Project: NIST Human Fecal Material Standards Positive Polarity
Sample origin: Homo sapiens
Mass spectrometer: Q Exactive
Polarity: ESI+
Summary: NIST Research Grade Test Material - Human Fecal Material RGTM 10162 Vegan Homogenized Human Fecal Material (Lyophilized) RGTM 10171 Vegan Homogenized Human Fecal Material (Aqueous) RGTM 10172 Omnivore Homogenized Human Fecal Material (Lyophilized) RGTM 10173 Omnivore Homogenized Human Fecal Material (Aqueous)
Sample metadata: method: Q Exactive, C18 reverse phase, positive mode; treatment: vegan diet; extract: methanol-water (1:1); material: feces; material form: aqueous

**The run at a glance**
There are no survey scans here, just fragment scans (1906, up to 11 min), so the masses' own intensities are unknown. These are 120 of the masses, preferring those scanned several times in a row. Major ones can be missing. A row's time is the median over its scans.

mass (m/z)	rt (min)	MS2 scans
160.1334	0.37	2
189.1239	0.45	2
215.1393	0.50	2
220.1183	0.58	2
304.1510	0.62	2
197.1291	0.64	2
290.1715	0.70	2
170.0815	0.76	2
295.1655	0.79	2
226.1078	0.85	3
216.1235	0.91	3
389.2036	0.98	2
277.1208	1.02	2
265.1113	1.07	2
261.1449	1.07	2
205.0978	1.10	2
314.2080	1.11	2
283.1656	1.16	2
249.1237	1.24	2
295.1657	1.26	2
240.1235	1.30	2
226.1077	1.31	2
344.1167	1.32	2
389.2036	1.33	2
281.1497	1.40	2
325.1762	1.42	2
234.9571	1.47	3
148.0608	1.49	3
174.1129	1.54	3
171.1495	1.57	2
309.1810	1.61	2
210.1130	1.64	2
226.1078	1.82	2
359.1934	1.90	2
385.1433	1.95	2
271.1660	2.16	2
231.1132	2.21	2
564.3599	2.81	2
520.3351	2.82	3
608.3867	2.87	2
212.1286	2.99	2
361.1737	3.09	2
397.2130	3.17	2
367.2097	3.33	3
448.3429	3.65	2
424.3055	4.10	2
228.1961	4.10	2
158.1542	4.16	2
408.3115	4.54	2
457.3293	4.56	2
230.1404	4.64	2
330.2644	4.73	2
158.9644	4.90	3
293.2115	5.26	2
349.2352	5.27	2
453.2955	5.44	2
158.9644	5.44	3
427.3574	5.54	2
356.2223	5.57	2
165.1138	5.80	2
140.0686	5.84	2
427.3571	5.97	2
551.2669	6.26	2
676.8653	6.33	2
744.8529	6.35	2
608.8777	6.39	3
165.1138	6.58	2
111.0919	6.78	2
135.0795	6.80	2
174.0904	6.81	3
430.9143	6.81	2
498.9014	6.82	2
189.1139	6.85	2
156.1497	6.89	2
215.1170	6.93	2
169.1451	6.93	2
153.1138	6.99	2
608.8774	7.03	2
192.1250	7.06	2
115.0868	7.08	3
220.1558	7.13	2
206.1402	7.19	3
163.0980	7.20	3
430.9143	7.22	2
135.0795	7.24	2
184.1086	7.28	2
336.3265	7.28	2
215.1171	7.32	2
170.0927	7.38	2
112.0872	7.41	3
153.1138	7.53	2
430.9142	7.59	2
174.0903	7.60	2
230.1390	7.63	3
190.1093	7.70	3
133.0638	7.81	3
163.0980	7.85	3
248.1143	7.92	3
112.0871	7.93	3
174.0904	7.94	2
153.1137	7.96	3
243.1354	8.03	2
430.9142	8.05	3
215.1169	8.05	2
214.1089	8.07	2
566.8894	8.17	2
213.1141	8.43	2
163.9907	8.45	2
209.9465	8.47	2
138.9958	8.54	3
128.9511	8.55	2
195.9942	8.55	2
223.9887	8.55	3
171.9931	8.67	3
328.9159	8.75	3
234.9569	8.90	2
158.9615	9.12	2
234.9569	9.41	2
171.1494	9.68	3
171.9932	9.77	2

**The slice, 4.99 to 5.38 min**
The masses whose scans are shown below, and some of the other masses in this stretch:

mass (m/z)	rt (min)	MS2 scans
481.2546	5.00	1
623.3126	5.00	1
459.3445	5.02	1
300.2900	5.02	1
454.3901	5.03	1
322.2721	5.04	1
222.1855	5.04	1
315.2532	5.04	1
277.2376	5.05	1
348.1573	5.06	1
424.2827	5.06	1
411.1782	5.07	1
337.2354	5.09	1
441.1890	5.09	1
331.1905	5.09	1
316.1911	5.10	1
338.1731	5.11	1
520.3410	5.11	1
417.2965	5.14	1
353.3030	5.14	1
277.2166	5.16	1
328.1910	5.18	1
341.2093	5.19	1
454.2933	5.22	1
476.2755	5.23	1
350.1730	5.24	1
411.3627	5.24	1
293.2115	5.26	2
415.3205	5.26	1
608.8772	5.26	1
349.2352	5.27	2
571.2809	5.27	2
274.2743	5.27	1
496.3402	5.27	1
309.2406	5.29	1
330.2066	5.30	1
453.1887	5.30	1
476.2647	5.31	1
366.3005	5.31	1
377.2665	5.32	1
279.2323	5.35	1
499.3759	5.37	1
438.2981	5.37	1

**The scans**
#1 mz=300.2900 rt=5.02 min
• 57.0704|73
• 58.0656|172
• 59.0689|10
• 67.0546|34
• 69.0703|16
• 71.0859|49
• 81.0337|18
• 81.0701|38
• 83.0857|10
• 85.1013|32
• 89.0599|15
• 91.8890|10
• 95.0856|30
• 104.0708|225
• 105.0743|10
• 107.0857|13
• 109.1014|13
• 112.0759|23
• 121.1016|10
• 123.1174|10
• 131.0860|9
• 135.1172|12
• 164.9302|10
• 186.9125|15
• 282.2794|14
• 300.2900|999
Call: The ion is C18H38NO2+.
Annotated peaks:
- 300.2900 = precursor
- 282.2794 = C18H36NO+
- 135.1172 = C10H15+
- 123.1174 = C9H15+
- 121.1016 = C9H13+
- 112.0759 = C6H10NO+
- 109.1014 = C8H13+
- 107.0857 = C8H11+
- 104.0708 = C4H10NO2+
- 95.0856 = C7H11+
- 85.1013 = C6H13+
- 83.0857 = C6H11+
- 81.0701 = C6H9+
- 81.0337 = C5H5O+
- 71.0859 = C5H11+
- 69.0703 = C5H9+
- 67.0546 = C5H7+
- 58.0656 = C3H8N+
- 57.0704 = C4H9+

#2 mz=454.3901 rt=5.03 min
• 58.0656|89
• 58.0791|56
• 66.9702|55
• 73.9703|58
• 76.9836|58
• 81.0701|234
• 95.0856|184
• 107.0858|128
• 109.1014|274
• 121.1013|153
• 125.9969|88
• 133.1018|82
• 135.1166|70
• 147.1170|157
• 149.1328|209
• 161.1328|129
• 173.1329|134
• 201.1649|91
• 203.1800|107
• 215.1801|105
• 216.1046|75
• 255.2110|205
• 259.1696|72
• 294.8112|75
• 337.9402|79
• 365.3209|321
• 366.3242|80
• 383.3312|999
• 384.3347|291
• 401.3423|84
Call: Likely formula C27H48O4 ([M+NH4]+, ion C27H52NO4+). Class: Steroids and steroid derivatives.
Annotated peaks:
- 401.3423 = C27H45O2+
- 383.3312 = C27H43O+
- 365.3209 = C27H41+
- 215.1801 = C16H23+
- 203.1800 = C15H23+
- 201.1649 = C15H21+
- 173.1329 = C13H17+
- 161.1328 = C12H17+
- 149.1328 = C11H17+
- 147.1170 = C11H15+
- 135.1166 = C10H15+
- 133.1018 = C10H13+
- 121.1013 = C9H13+
- 109.1014 = C8H13+
- 107.0858 = C8H11+
- 95.0856 = C7H11+
- 81.0701 = C6H9+

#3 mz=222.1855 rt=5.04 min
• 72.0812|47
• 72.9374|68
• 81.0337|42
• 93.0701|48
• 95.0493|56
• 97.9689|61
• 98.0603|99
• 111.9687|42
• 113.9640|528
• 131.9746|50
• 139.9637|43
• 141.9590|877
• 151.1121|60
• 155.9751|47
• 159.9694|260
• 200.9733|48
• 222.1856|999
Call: Ion formula probably C14H24NO+. Some main peaks are unassigned, so the spectrum may be mixed.

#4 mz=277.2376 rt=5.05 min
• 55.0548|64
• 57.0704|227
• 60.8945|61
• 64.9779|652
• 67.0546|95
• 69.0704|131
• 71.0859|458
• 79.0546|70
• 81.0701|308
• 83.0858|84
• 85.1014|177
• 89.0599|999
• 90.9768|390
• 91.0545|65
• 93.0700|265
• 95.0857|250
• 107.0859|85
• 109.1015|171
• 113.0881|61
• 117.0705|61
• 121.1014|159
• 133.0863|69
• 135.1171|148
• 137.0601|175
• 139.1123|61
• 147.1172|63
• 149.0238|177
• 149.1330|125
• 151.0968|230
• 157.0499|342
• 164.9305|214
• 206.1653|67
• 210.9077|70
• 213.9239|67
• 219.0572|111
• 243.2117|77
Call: Likely formula C15H32O4 ([M+H]+, ion C15H33O4+).
Possible structures for C15H32O4 [M+H]+ (probability):
- 2-[2-(2-nonoxyethoxy)ethoxy]ethanol, CCCCCCCCCOCCOCCOCCO, p=0.16
- not listed, p=0.84
Annotated peaks:
- 151.0968 = C6H15O4+
- 149.1330 = C11H17+
- 147.1172 = C11H15+
- 139.1123 = C9H15O+
- 135.1171 = C10H15+
- 121.1014 = C9H13+
- 109.1015 = C8H13+
- 107.0859 = C8H11+
- 95.0857 = C7H11+
- 93.0700 = C7H9+
- 91.0545 = C7H7+
- 85.1014 = C6H13+
- 83.0858 = C6H11+
- 81.0701 = C6H9+
- 79.0546 = C6H7+
- 71.0859 = C5H11+
- 69.0704 = C5H9+
- 67.0546 = C5H7+
- 57.0704 = C4H9+
- 55.0548 = C4H7+

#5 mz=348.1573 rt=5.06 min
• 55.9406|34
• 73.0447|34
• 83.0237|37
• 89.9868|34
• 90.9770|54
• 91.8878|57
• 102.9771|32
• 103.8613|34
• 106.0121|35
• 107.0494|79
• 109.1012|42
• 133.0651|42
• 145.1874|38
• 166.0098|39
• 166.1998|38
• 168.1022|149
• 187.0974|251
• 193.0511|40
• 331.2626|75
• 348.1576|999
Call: Tentatively O=C(C=CC=CCCC=Cc1ccc2c(c1)OCO2)N1CCCC1 (C20H23NO3, [M+Na]+). This scan alone may not settle the call.
Possible structures for C20H23NO3 [M+Na]+ (probability):
- O=C(C=CC=CCCC=Cc1ccc2c(c1)OCO2)N1CCCC1, p=0.65
- not listed, p=0.35
Annotated peaks:
- 348.1576 = precursor
- 193.0511 = C11H8NNaO+•
- 187.0974 = C10H14NNaO+•
- 168.1022 = C9H14NO2+
- 133.0651 = C9H9O+
- 109.1012 = C8H13+
- 107.0494 = C7H7O+

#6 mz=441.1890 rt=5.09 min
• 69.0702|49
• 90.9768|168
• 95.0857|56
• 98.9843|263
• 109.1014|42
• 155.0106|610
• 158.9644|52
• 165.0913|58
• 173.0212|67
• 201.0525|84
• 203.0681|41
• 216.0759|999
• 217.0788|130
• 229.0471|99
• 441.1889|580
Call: Tentatively C=CCc1cc(OC)c(OC(C)C(O)c2cc(OC)c(OC)c(OC)c2)c(OC)c1 or a related isomer (C23H30O7, [M+Na]+).
Possible structures for C23H30O7 [M+Na]+ (probability):
- C=CCc1cc(OC)c(OC(C)C(O)c2cc(OC)c(OC)c(OC)c2)c(OC)c1, p=0.38
- not listed, p=0.62
Annotated peaks:
- 441.1889 = precursor
- 229.0471 = C11H10NaO4+
- 216.0759 = C11H13NaO3+•
- 203.0681 = C10H12NaO3+
- 201.0525 = C10H10NaO3+
- 173.0212 = C8H6NaO3+
- 165.0913 = C10H13O2+
- 109.1014 = C8H13+
- 95.0857 = C7H11+
- 69.0702 = C5H9+

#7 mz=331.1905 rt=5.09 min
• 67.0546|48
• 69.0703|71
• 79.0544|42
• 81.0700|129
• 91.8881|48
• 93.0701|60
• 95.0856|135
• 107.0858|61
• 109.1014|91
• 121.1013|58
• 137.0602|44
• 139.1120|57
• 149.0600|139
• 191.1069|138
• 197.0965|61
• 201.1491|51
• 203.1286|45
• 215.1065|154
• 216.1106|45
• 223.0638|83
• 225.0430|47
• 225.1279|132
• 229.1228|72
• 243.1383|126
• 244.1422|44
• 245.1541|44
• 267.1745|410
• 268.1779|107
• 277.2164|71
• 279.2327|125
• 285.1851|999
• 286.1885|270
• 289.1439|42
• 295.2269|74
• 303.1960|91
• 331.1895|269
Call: Tentatively Carnosol, CC(C)c1cc2c(c(O)c1O)C13CCCC(C)(C)C1CC2OC3=O or a related isomer (C20H26O4, [M+H]+).
Possible structures for C20H26O4 [M+H]+ (probability):
- Carnosol, CC(C)c1cc2c(c(O)c1O)C13CCCC(C)(C)C1CC2OC3=O, p=0.35
- CC(C)c1cc(O)c2c(c1O)C1CC3C(C)(C)CCCC23C(=O)O1, p=0.15
- CC(C)c1cc2c(c(O)c1O)C1(C(=O)O)CCCC3(C)CC31CC2, p=0.06
- CC(C)c1cc2c(c(O)c1O)C1C3CCC(C)(C)C1CC2OC3=O, p=0.05
- CC(C)C1=CC(=O)C2=C(CCC3C(C)(C)CCCC23C(=O)O)C1=O, p=0.03
- not listed, p=0.36
Annotated peaks:
- 331.1895 = precursor
- 303.1960 = C19H27O3+
- 289.1439 = C17H21O4+
- 285.1851 = C19H25O2+
- 267.1745 = C19H23O+
- 245.1541 = C16H21O2+
- 243.1383 = C16H19O2+
- 229.1228 = C15H17O2+
- 225.1279 = C16H17O+
- 215.1065 = C14H15O2+
- 203.1286 = C10H19O4+
- 201.1491 = C11H21O3+
- 197.0965 = C14H13O+
- 191.1069 = C12H15O2+
- 149.0600 = C9H9O2+
- 139.1120 = C9H15O+
- 137.0602 = C8H9O2+
- 121.1013 = C9H13+
- 109.1014 = C8H13+
- 107.0858 = C8H11+
- 95.0856 = C7H11+
- 93.0701 = C7H9+
- 81.0700 = C6H9+
- 79.0544 = C6H7+
- 69.0703 = C5H9+
- 67.0546 = C5H7+

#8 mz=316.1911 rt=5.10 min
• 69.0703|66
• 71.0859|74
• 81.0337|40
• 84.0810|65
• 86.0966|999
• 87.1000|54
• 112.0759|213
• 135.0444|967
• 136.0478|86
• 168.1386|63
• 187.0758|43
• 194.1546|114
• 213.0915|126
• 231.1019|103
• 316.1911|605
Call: C19H25NO3, [M+H]+: piperettine or an isomer (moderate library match). O=C(CCCCC=Cc1ccc2c(c1)OCO2)N1CCCCC1.
Annotated peaks:
- 316.1911 = precursor
- 231.1019 = C14H15O3+
- 213.0915 = C14H13O2+
- 194.1546 = C12H20NO+
- 187.0758 = C12H11O2+
- 135.0444 = C8H7O2+
- 112.0759 = C6H10NO+
- 86.0966 = C5H12N+
- 84.0810 = C5H10N+

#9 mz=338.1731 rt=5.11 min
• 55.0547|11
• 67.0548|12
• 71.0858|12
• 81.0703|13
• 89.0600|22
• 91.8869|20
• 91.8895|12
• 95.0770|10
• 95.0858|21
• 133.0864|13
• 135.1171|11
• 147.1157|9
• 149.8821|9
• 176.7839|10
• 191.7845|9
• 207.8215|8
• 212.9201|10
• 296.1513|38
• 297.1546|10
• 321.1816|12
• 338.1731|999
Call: Comes out with scan 8, and together they fit one molecule, C19H25NO3, as [M+H]+ there and [M+Na]+ here. The ion is then C19H25NNaO3+.

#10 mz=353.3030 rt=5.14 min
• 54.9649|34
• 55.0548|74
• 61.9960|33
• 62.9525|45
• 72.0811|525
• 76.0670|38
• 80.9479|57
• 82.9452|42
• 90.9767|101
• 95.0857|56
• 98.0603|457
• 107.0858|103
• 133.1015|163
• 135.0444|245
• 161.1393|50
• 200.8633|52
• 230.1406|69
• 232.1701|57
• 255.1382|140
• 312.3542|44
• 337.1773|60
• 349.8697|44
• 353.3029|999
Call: Low-mass fragments fit 133.1015 C10H13+, 107.0858 C8H11+, 98.0603 C5H8NO+, 95.0857 C7H11+, 72.0811 C4H10N+, 55.0548 C4H7+. No confident formula. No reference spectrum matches.

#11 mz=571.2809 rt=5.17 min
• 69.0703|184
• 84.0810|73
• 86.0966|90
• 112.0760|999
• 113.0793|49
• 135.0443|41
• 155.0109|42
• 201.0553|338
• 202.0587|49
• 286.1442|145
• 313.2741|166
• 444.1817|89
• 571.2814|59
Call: Likely formula C34H38N2O6 ([M+H]+, ion C34H39N2O6+).
Possible structures for C34H38N2O6 [M+H]+ (probability):
- O=C(C=CC1C(c2ccc3c(c2)OCO3)C(C=CC(=O)N2CCCCC2)C1c1ccc2c(c1)OCO2)N1CCCCC1, p=0.15
- Pipercyclobutanamide A(rel), O=C(C=CC1C(C=Cc2ccc3c(c2)OCO3)C(C(=O)N2CCCCC2)C1c1ccc2c(c1)OCO2)N1CCCCC1, p=0.11
- O=C(C=CC1C(c2ccc3c(c2)OCO3)C=CC(C(=O)N2CCCCC2)C1c1ccc2c(c1)OCO2)N1CCCCC1, p=0.09
- O=C(C1C(C=Cc2ccc3c(c2)OCO3)C(C=Cc2ccc3c(c2)OCO3)C1C(=O)N1CCCCC1)N1CCCCC1, p=0.04
- O=C(C1C=CC(c2ccc3c(c2)OCO3)C(C=Cc2ccc3c(c2)OCO3)C1C(=O)N1CCCCC1)N1CCCCC1, p=0.03
- not listed, p=0.58
Annotated peaks:
- 571.2814 = precursor
- 444.1817 = C27H26NO5+
- 286.1442 = C17H20NO3+
- 201.0553 = C12H9O3+
- 135.0443 = C8H7O2+
- 112.0760 = C6H10NO+
- 86.0966 = C5H12N+
- 84.0810 = C5H10N+
- 69.0703 = C5H9+

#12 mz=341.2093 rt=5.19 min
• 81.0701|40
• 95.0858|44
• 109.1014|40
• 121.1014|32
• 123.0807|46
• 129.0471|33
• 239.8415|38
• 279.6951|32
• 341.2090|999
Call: Ion formula probably C20H30NaO3+. Class: Prenol lipids. This scan alone may not settle the call.
Possible structures for C20H30O3 [M+Na]+ (probability):
- Isosteviol, CC12CCC3C(CCC4C(C)(C(=O)O)CCCC34C)(CC1=O)C2, p=0.20
- not listed, p=0.80
Annotated peaks:
- 341.2090 = precursor
- 123.0807 = C8H11O+
- 121.1014 = C9H13+
- 109.1014 = C8H13+
- 95.0858 = C7H11+
- 81.0701 = C6H9+

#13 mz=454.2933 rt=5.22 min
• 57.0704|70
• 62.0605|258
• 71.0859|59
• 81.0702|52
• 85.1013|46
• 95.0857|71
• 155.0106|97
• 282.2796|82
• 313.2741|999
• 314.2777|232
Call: Fragments are those of a lysophosphatidylethanolamine. Mass fits LPE 16:0, C21H44NO7P, as [M+H]+. The spectrum gives chain length, not branching or attachment site.
Annotated peaks:
- 313.2741 = C19H37O3+
- 282.2796 = C18H36NO+
- 155.0106 = C3H8O5P+
- 95.0857 = C7H11+
- 85.1013 = C6H13+
- 81.0702 = C6H9+
- 71.0859 = C5H11+
- 62.0605 = C2H8NO+
- 57.0704 = C4H9+

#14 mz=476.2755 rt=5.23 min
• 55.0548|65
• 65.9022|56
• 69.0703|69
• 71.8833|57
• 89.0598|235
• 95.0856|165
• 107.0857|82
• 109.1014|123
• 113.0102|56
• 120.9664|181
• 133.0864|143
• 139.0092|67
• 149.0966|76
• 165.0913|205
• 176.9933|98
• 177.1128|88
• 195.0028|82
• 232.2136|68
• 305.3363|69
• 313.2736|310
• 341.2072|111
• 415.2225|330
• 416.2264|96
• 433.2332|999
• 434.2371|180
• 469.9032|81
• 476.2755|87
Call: Appears at about the same time as scan 13, and the two masses fit one molecule, C21H44NO7P, as [M+H]+ there and [M+Na]+ here. Likely the lipid LPE 16:0 (C21H44NO7P, [M+Na]+).
Annotated peaks:
- 476.2755 = precursor
- 433.2332 = C19H39NaO7P+
- 415.2225 = C19H37NaO6P+
- 313.2736 = C19H37O3+
- 195.0028 = C3H9NaO6P+
- 177.1128 = C8H17O4+
- 176.9933 = C3H7NaO5P+
- 165.0913 = C10H13O2+
- 149.0966 = C10H13O+
- 133.0864 = C6H13O3+
- 109.1014 = C8H13+
- 107.0857 = C8H11+
- 95.0856 = C7H11+
- 89.0598 = C4H9O2+
- 69.0703 = C5H9+
- 55.0548 = C4H7+

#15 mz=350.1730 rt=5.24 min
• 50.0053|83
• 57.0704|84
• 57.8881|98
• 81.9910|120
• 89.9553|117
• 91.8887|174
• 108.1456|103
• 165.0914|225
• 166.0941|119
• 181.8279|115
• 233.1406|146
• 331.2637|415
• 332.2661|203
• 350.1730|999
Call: The ion is C20H25NNaO3+. This ion alone may not settle the call.

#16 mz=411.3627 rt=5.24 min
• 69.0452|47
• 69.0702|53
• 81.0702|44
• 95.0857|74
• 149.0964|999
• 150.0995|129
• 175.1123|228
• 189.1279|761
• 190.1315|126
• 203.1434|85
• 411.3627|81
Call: Tentatively CC(C)=CCCC(C)CCCC(C)=CCCC1(C)CCc2cc(C)c(C)c(C)c2O1 or a related isomer (C29H46O, [M+H]+). Class: Prenol lipids.
Possible structures (probability):
- CC(C)=CCCC(C)CCCC(C)=CCCC1(C)CCc2cc(C)c(C)c(C)c2O1 as [M+H]+, p=0.09
- CC(C)=CCCC(C)CCCC(C)CCCC1(C)CCc2c(C)c(O)c(C)c(C)c2O1 as [M+H-H2O]+, p=0.06
- CC(C)=CCCC(C)CCCC(C)=CCCC1(C)CCc2c(C)cc(C)c(C)c2O1 as [M+H]+ (in silico), p=0.03
- not listed, p=0.82
Annotated peaks:
- 411.3627 = precursor
- 203.1434 = C14H19O+
- 189.1279 = C13H17O+
- 175.1123 = C12H15O+
- 149.0964 = C10H13O+
- 95.0857 = C7H11+
- 81.0702 = C6H9+
- 69.0702 = C5H9+

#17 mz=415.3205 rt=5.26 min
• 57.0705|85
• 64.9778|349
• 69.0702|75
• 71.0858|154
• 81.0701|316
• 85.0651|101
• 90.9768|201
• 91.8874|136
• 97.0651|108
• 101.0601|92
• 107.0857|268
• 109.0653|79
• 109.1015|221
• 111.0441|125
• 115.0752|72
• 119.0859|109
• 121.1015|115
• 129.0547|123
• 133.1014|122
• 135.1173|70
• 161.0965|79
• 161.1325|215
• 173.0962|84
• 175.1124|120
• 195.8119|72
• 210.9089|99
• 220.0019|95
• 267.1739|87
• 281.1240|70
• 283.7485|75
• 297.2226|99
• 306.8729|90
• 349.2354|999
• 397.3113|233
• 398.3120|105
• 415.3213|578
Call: Ion formula probably C27H43O3+. This scan alone may not settle the call.
Possible structures for C27H42O3 [M+H]+ (probability):
- 3beta-hydroxycholest-5-en-7-one-26-al, CC(C=O)CCCC(C)C1CCC2C3C(=O)C=C4CC(O)CCC4(C)C3CCC12C, p=0.15
- CC(C=CCC(C)(C)O)C1CCC2C3C(=O)C=C4CC(O)CCC4(C)C3CCC12C, p=0.08
- C=C1C(=CC=C2CCCC3(C)C2CCC3C(C)CC=CC(C)(C)O)CC(O)CC1O, p=0.03
- not listed, p=0.74
Annotated peaks:
- 415.3213 = precursor
- 397.3113 = C27H41O2+
- 297.2226 = C21H29O+
- 175.1124 = C12H15O+
- 173.0962 = C12H13O+
- 161.1325 = C12H17+
- 161.0965 = C11H13O+
- 135.1173 = C10H15+
- 133.1014 = C10H13+
- 129.0547 = C6H9O3+
- 121.1015 = C9H13+
- 119.0859 = C9H11+
- 115.0752 = C6H11O2+
- 111.0441 = C6H7O2+
- 109.1015 = C8H13+
- 109.0653 = C7H9O+
- 107.0857 = C8H11+
- 101.0601 = C5H9O2+
- 97.0651 = C6H9O+
- 85.0651 = C5H9O+
- 81.0701 = C6H9+
- 71.0858 = C5H11+
- 69.0702 = C5H9+
- 57.0705 = C4H9+

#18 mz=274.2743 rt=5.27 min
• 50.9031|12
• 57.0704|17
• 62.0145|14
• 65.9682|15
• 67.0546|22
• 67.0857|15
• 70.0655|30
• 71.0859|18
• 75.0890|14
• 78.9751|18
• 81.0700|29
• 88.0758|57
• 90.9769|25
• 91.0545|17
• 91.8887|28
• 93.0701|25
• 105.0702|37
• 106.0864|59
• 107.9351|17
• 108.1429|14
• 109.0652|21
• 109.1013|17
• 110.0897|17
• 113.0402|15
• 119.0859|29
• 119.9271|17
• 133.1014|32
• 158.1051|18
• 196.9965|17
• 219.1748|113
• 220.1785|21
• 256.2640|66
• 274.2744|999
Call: Ion formula probably C16H36NO2+.

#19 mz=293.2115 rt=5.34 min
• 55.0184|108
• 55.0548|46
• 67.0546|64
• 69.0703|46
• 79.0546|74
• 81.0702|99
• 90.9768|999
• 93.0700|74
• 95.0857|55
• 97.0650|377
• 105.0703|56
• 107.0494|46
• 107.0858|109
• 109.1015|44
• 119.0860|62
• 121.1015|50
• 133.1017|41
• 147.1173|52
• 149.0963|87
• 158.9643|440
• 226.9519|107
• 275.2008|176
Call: The ion is C18H29O3+. Some main peaks are unassigned, so the spectrum may be mixed.

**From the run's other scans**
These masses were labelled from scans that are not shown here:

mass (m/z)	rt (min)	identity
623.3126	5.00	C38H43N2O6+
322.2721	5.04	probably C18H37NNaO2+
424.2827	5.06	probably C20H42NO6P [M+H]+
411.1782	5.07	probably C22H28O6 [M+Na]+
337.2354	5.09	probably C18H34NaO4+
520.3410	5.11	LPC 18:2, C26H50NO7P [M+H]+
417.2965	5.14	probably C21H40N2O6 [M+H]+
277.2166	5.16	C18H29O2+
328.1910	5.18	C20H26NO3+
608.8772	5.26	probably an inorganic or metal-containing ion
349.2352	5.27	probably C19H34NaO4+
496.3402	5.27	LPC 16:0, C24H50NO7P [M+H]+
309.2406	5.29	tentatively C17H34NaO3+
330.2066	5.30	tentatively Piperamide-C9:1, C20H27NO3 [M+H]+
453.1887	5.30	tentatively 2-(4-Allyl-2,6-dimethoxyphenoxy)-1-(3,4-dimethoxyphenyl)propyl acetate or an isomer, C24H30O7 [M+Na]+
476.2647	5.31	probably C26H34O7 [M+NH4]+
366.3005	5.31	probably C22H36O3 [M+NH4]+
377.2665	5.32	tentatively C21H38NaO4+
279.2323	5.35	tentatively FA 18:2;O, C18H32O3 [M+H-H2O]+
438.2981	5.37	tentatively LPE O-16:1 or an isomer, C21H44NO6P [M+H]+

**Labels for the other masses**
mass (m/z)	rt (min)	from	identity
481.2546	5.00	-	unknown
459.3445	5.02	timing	probably [M+Na]+ of the molecule that gives 454.3901 (C27H48O4)
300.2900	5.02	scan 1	C18H38NO2+
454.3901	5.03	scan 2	probably C27H48O4 [M+NH4]+
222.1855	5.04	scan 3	tentatively C14H24NO+ (the spectrum may be mixed)
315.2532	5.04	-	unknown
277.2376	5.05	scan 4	probably C15H32O4 [M+H]+
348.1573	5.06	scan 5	tentatively O=C(C=CC=CCCC=Cc1ccc2c(c1)OCO2)N1CCCC1, C20H23NO3 [M+Na]+
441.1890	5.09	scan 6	tentatively C=CCc1cc(OC)c(OC(C)C(O)c2cc(OC)c(OC)c(OC)c2)c(OC)c1 or an isomer, C23H30O7 [M+Na]+
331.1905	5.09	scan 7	tentatively Carnosol or an isomer, C20H26O4 [M+H]+
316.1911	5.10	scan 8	tentatively piperettine or an isomer, C19H25NO3 [M+H]+
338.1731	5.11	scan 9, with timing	probably [M+Na]+ of the molecule that gives 316.1911 (tentatively piperettine or an isomer)
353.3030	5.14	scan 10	unknown
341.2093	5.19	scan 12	tentatively C20H30NaO3+
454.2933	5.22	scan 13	LPE 16:0, C21H44NO7P [M+H]+
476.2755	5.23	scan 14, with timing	probably [M+Na]+ of the molecule that gives 454.2933 (LPE 16:0)
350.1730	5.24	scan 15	probably C20H25NNaO3+
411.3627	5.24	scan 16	tentatively CC(C)=CCCC(C)CCCC(C)=CCCC1(C)CCc2cc(C)c(C)c(C)c2O1 or an isomer, C29H46O [M+H]+
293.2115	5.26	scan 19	probably C18H29O3+ (the spectrum may be mixed)
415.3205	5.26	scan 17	tentatively C27H43O3+
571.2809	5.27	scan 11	probably C34H38N2O6 [M+H]+
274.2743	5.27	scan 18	tentatively C16H36NO2+
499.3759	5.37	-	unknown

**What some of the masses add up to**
- At 5.03 min, 2 masses probably come from one molecule, C27H48O4: 454.3901 [M+NH4]+ and 459.3445 [M+Na]+.
- At 5.10 min, 2 masses probably come from one molecule, tentatively piperettine or an isomer (C19H25NO3): 316.1911 [M+H]+ and 338.1731 [M+Na]+.
- At 5.22 min, 2 masses probably come from one molecule, LPE 16:0 (C21H44NO7P): 454.2933 [M+H]+ and 476.2755 [M+Na]+.